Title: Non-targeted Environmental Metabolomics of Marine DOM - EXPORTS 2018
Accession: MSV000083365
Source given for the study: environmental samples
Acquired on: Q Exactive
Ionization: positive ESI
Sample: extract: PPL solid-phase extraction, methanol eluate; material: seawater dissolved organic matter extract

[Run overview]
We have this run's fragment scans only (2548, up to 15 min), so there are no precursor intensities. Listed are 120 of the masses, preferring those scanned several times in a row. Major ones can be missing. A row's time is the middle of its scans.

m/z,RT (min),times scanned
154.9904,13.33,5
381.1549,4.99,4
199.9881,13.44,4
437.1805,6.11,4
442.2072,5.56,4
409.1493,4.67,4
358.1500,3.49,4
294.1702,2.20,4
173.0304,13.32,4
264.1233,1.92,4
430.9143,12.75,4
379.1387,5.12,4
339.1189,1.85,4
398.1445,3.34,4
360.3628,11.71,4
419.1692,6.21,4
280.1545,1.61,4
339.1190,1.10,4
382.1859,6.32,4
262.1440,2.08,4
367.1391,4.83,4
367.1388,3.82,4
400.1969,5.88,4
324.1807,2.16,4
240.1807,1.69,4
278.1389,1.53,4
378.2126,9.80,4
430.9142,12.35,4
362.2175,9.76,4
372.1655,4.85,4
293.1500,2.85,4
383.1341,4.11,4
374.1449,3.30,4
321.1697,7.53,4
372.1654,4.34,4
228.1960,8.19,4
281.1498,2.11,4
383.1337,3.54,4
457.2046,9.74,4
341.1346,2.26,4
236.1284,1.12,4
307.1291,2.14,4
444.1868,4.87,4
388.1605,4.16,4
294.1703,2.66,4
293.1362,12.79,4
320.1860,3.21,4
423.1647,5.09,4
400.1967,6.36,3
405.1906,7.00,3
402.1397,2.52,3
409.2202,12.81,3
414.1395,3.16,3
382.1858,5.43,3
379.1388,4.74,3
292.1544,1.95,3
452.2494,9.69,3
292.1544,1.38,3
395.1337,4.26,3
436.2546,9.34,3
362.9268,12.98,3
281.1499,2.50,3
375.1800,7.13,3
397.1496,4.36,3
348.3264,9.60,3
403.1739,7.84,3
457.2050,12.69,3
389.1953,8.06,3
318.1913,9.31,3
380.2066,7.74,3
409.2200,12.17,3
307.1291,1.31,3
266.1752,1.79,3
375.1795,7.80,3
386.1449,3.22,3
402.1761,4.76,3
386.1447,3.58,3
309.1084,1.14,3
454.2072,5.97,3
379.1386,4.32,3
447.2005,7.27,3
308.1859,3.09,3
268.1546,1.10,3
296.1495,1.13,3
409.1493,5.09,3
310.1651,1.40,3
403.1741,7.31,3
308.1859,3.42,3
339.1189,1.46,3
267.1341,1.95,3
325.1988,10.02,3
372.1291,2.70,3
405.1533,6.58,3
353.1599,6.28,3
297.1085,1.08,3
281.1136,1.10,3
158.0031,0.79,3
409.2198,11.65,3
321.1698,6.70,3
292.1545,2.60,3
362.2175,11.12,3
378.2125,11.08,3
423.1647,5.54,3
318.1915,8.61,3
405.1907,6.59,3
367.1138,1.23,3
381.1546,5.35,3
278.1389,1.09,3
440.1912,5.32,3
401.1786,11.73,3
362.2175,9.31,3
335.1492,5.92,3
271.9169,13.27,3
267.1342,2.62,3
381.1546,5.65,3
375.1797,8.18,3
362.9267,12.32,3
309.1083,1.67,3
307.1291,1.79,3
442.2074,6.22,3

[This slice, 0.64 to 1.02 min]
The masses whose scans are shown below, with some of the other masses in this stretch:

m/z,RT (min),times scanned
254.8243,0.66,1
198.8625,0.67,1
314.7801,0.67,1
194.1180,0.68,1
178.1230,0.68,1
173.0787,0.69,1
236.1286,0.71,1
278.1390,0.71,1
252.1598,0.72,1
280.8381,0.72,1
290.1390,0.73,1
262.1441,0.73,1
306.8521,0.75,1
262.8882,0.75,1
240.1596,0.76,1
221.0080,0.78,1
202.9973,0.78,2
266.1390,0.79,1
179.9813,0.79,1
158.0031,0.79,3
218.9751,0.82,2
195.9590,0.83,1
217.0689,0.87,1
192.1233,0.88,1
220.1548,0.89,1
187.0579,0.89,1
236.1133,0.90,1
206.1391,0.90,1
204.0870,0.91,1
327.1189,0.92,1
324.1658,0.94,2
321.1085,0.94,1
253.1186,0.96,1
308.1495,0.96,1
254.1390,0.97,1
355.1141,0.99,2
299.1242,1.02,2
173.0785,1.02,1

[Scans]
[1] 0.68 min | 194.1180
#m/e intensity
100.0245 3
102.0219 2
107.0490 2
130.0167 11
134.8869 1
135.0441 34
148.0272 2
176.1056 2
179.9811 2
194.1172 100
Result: Tentative composition C11H16NO2+. Confidence 0.58.
Structure candidates for C11H16NO2 [M]+, most likely first: (4-carboxyphenyl)methyl-trimethylazanium, C[N+](C)(C)Cc1ccc(C(=O)O)cc1, p=26%; none of these, p=74%
Peaks: 107.0490: C7H7O+ (C4H9NO lost); 135.0441: C8H7O2+ (C3H9N lost); 194.1172: C11H16NO2+ precursor

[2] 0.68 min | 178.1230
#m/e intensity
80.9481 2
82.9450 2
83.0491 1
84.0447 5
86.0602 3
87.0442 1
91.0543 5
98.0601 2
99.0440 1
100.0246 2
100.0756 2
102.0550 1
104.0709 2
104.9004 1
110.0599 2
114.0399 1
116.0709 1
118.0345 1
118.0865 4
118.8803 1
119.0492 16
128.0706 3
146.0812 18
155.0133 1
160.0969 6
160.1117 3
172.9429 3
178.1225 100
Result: Composition C11H16NO+; not identified further. A better scan would help confirm this.

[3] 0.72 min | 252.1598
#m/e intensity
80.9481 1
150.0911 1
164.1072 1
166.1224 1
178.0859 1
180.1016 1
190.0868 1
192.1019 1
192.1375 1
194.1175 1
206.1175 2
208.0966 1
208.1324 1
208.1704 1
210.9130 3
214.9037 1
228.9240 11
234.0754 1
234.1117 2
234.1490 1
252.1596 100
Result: Tentative composition C14H22NO3+. A better scan would help confirm this.

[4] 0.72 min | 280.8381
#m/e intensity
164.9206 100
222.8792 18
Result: Likely inorganic or metal-containing ion. Confidence 0.80.

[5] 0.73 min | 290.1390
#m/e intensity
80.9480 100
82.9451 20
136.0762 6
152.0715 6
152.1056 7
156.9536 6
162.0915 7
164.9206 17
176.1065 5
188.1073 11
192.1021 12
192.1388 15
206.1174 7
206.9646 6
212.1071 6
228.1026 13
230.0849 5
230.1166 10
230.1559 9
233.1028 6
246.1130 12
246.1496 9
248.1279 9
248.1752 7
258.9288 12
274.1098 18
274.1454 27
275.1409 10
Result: Tentative composition C16H20NO4+. Some main peaks are unassigned, so the spectrum may be mixed.

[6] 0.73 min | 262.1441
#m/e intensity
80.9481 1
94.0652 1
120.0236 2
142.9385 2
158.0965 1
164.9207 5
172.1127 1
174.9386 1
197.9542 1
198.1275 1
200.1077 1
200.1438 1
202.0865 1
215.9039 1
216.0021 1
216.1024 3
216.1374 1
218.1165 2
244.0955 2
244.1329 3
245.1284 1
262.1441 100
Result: Likely formula C15H19NO3 ([M+H]+, ion C15H20NO3+).

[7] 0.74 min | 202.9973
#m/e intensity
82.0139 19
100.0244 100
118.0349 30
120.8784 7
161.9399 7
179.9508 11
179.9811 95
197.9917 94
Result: Reads as magnesium adduct ion (MgC4H7N2O4S+). Confidence 0.50.

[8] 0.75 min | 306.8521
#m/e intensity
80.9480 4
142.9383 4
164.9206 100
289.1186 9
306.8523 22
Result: Likely inorganic or metal-containing ion. Confidence 0.80.

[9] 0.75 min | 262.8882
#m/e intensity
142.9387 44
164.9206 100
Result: Likely inorganic or metal-containing ion. Confidence 0.80.

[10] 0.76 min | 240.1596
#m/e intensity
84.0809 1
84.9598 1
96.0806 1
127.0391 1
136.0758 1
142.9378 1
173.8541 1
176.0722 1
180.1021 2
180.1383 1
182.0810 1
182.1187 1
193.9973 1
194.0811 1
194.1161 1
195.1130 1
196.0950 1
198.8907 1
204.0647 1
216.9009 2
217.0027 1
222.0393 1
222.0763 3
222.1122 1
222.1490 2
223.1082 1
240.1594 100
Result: Likely formula C13H21NO3 ([M+H]+, ion C13H22NO3+).

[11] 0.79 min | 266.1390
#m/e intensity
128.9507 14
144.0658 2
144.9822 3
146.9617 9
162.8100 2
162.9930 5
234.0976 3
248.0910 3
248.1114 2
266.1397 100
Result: Tentative composition C14H20NO4+. A better scan would help confirm this.

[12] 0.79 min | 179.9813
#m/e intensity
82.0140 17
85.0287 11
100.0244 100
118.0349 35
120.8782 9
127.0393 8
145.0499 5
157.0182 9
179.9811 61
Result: Neutral losses: SO3 to 100.0244. No confident formula. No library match.

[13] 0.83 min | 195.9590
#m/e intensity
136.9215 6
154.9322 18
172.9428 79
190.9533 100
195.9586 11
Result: Likely inorganic or metal-containing ion. Confidence 0.80.

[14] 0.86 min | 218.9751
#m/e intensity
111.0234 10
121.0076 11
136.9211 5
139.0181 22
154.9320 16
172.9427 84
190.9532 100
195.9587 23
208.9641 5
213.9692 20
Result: Likely inorganic or metal-containing ion. Confidence 0.80.

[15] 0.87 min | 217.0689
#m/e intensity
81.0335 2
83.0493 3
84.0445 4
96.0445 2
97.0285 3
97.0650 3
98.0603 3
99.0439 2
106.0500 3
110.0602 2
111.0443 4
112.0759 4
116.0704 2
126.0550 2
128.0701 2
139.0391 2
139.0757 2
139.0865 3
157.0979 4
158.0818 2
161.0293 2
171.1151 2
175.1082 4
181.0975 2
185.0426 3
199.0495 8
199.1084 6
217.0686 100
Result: Neutral losses: CH4O to 185.0426. By mass alone: 139.0391 C7H7O3+, 126.0550 C6H8NO2+, 112.0759 C6H10NO+, 110.0602 C6H8NO+, 106.0500 C3H8NO3+, 99.0439 C5H7O2+, 98.0603 C5H8NO+, 97.0285 C5H5O2+, 96.0445 C5H6NO+, 84.0445 C4H6NO+, 83.0493 C5H7O+, 81.0335 C5H5O+. Commonly read as 84.0445 (glutamate or glutamine fragment), though other structures fit. No confident formula. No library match.

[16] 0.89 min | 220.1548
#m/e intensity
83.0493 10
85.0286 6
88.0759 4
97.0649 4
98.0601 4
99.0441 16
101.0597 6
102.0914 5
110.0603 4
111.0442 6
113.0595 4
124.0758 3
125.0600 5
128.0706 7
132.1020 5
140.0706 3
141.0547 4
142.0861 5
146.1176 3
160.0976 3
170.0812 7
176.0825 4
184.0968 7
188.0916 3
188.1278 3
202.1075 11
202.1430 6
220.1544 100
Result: Likely formula C10H21NO4 ([M+H]+, ion C10H22NO4+). Confidence 0.78.
Peaks: 83.0493: C5H7O+; 85.0286: C4H5O2+; 88.0759: C4H10NO+ (C6H12O3 lost); 97.0649: C6H9O+; 98.0601: C5H8NO+; 99.0441: C5H7O2+; 101.0597: C5H9O2+ (C5H13NO2 lost); 102.0914: C5H12NO+ (C5H10O3 lost); 110.0603: C6H8NO+; 111.0442: C6H7O2+; 113.0595: C6H9O2+; 124.0758: C7H10NO+; 125.0600: C7H9O2+; 132.1020: C6H14NO2+ (C4H8O2 lost); 140.0706: C7H10NO2+; 142.0861: C7H12NO2+; 146.1176: C7H16NO2+ (C3H6O2 lost); 160.0976: C7H14NO3+ (C3H8O lost); 188.1278: C9H18NO3+ (CH4O lost); 202.1430: C10H20NO3+ (H2O lost); 220.1544: C10H22NO4+ precursor

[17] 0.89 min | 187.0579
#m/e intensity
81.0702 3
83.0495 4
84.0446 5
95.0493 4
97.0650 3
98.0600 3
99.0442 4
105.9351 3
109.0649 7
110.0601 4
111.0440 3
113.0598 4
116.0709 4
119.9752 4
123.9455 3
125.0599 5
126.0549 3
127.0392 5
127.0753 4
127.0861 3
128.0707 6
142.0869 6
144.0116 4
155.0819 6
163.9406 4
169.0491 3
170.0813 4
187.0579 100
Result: Composition C6H12NaO5+; not identified further. A better scan would help confirm this.

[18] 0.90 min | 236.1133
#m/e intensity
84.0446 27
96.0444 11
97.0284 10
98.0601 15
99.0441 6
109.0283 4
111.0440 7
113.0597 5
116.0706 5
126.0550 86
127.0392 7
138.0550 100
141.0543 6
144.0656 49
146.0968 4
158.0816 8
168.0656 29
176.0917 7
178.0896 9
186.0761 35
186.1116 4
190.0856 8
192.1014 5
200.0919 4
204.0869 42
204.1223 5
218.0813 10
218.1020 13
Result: [M+H]+ of C9H17NO6; probably Methyl 2-acetamido-2-deoxy-glucopyranoside, COC1OC(CO)C(O)C(O)C1NC(C)=O or a near isomer. Confidence 0.77. Class: Organooxygen compounds.
Peaks: 84.0446: C4H6NO+ (C5H12O5 lost); 96.0444: C5H6NO+; 97.0284: C5H5O2+; 98.0601: C5H8NO+ (C4H10O5 lost); 99.0441: C5H7O2+ (C4H11NO4 lost); 109.0283: C6H5O2+; 111.0440: C6H7O2+; 113.0597: C6H9O2+ (C3H9NO4 lost); 116.0706: C5H10NO2+ (C4H8O4 lost); 126.0550: C6H8NO2+; 127.0392: C6H7O3+; 138.0550: C7H8NO2+; 141.0543: C7H9O3+; 144.0656: C6H10NO3+ (C3H8O3 lost); 158.0816: C7H12NO3+ (C2H6O3 lost); 168.0656: C8H10NO3+; 176.0917: C7H14NO4+ (C2H4O2 lost); 186.0761: C8H12NO4+; 200.0919: C9H14NO4+ (2 H2O lost); 204.0869: C8H14NO5+ (CH4O lost); 218.1020: C9H16NO5+ (H2O lost)

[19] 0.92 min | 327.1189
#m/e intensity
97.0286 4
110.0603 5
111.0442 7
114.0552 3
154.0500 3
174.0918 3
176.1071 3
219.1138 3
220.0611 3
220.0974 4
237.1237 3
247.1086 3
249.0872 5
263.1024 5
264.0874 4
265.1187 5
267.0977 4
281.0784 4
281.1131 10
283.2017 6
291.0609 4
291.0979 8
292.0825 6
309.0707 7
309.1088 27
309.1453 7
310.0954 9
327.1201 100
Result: Likely formula C14H18N2O7 ([M+H]+, ion C14H19N2O7+). Confidence 0.72.
Peaks: 97.0286: C5H5O2+; 110.0603: C6H8NO+; 111.0442: C6H7O2+; 114.0552: C5H8NO2+; 154.0500: C7H8NO3+ (C7H11NO4 lost); 174.0918: C11H12NO+ (C3H7NO6 lost); 176.1071: C11H14NO+ (C3H5NO6 lost); 219.1138: C12H15N2O2+ (C2H4O5 lost); 220.0611: C11H10NO4+ (C3H9NO3 lost); 220.0974: C12H14NO3+ (C2H5NO4 lost); 237.1237: C12H17N2O3+ (C2H2O4 lost); 247.1086: C13H15N2O3+ (CH4O4 lost); 249.0872: C12H13N2O4+ (C2H6O3 lost); 263.1024: C13H15N2O4+ (CH2O2 + H2O lost); 264.0874: C13H14NO5+ (CH5NO2 lost); 265.1187: C13H17N2O4+ (CH2O3 lost); 267.0977: C12H15N2O5+ (C2H4O2 lost); 281.1131: C13H17N2O5+ (CH2O2 lost); 291.0979: C14H15N2O5+ (2 H2O lost); 292.0825: C14H14NO6+ (H2O + NH3 lost); 309.1088: C14H17N2O6+ (H2O lost); 327.1201: C14H19N2O7+ precursor

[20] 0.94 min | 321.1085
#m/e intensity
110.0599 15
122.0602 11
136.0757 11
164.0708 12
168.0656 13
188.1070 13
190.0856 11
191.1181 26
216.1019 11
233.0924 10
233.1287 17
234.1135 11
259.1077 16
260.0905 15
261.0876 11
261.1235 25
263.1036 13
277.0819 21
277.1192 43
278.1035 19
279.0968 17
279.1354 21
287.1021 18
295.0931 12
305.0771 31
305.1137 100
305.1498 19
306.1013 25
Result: Composition C15H17N2O6+; not identified further. This ion alone may not settle the call. Confidence 0.94.
Peaks: 110.0599: C6H8NO+; 122.0602: C7H8NO+ (C8H9NO5 lost); 136.0757: C8H10NO+ (C7H7NO5 lost); 164.0708: C9H10NO2+ (C6H7NO4 lost); 168.0656: C8H10NO3+ (C7H7NO3 lost); 188.1070: C12H14NO+ (C3H3NO5 lost); 190.0856: C11H12NO2+ (C4H5NO4 lost); 191.1181: C11H15N2O+ (C4H2O5 lost); 216.1019: C13H14NO2+ (C2H3NO4 lost); 233.0924: C12H13N2O3+ (C3H4O3 lost); 233.1287: C13H17N2O2+ (C2O4 lost); 234.1135: C13H16NO3+ (C2HNO3 lost); 259.1077: C14H15N2O3+ (CH2O3 lost); 261.0876: C13H13N2O4+ (C2H4O2 lost); 263.1036: C13H15N2O4+ (C2H2O2 lost); 277.0819: C13H13N2O5+ (C2H4O lost); 277.1192: C14H17N2O4+ (CO2 lost); 278.1035: C14H16NO5+ (HNCO lost); 279.0968: C13H15N2O5+ (C2H2O lost); 295.0931: C13H15N2O6+ (C2H2 lost); 305.0771: C14H13N2O6+ (CH4 lost)

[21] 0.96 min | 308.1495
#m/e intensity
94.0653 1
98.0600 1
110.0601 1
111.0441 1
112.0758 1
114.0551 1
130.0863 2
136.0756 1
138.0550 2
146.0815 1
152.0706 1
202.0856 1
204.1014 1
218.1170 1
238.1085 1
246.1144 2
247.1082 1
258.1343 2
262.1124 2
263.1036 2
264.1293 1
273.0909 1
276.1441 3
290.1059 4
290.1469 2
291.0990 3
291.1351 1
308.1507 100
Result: Tentative composition C16H22NO5+. This spectrum alone may not be enough to confirm it. Confidence 0.80.
Peaks: 94.0653: C6H8N+; 98.0600: C5H8NO+; 110.0601: C6H8NO+ (C10H14O4 lost); 111.0441: C6H7O2+ (C10H15NO3 lost); 112.0758: C6H10NO+ (C10H12O4 lost); 114.0551: C5H8NO2+ (C11H14O3 lost); 130.0863: C6H12NO2+ (C10H10O3 lost); 136.0756: C8H10NO+ (C8H12O4 lost); 138.0550: C7H8NO2+ (C9H14O3 lost); 146.0815: C6H12NO3+ (C10H10O2 lost); 152.0706: C8H10NO2+ (C8H12O3 lost); 202.0856: C12H12NO2+ (C4H10O3 lost); 204.1014: C12H14NO2+ (C4H8O3 lost); 218.1170: C13H16NO2+ (C3H6O3 lost); 238.1085: C12H16NO4+ (C4H6O lost); 258.1343: C12H20NO5+ (C4H2 lost); 308.1507: C16H22NO5+ precursor

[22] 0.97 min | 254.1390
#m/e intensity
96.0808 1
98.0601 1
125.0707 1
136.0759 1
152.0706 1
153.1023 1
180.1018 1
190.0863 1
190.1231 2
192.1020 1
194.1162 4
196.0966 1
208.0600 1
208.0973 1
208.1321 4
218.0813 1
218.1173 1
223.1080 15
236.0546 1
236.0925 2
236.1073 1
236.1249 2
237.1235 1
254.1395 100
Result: Composition C13H20NO4+; not identified further. This ion alone may not settle the call.

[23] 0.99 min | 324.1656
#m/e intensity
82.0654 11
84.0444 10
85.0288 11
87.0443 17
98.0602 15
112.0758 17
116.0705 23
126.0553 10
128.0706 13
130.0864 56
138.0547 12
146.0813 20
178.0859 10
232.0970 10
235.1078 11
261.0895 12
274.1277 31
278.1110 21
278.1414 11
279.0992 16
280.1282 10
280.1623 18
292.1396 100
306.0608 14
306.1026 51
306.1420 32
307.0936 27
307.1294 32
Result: Tentative composition C13H26NO8+. Confidence 0.69.
Peaks: 82.0654: C5H8N+; 84.0444: C4H6NO+; 85.0288: C4H5O2+; 87.0443: C4H7O2+; 98.0602: C5H8NO+; 112.0758: C6H10NO+; 116.0705: C5H10NO2+; 126.0553: C6H8NO2+; 128.0706: C6H10NO2+ (C7H16O6 lost); 130.0864: C6H12NO2+ (C7H14O6 lost); 138.0547: C7H8NO2+; 146.0813: C6H12NO3+ (C7H14O5 lost); 178.0859: C10H12NO2+; 292.1396: C12H22NO7+ (CH4O lost)

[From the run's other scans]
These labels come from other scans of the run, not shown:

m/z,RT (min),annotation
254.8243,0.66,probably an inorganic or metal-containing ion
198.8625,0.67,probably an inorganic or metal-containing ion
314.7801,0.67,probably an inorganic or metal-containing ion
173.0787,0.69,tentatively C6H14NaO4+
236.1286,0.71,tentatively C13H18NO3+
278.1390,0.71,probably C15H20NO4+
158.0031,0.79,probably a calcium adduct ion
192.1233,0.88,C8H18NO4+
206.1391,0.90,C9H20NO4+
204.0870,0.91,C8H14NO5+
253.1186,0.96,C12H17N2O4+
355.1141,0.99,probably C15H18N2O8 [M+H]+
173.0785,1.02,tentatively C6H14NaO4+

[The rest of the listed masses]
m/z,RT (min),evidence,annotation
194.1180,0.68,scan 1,tentatively C11H16NO2+
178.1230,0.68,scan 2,probably C11H16NO+
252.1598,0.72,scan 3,tentatively C14H22NO3+
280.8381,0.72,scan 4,probably an inorganic or metal-containing ion
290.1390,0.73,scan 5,tentatively C16H20NO4+ (the spectrum may be mixed)
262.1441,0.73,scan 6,probably C15H19NO3 [M+H]+
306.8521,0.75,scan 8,probably an inorganic or metal-containing ion
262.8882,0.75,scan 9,probably an inorganic or metal-containing ion
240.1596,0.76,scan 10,probably C13H21NO3 [M+H]+
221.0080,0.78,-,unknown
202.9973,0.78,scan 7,probably a magnesium adduct ion
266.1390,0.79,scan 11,tentatively C14H20NO4+
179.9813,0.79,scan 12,unknown
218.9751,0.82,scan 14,probably an inorganic or metal-containing ion
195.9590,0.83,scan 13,probably an inorganic or metal-containing ion
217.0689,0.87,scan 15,unknown
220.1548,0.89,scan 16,probably C10H21NO4 [M+H]+
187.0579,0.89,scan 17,probably C6H12NaO5+
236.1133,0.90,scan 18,"likely Methyl 2-acetamido-2-deoxy-glucopyranoside or an isomer, C9H17NO6 [M+H]+"
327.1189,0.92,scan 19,probably C14H18N2O7 [M+H]+
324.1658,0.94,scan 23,tentatively C13H26NO8+
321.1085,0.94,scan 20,probably C15H17N2O6+
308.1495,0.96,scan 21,tentatively C16H22NO5+
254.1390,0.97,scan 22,probably C13H20NO4+
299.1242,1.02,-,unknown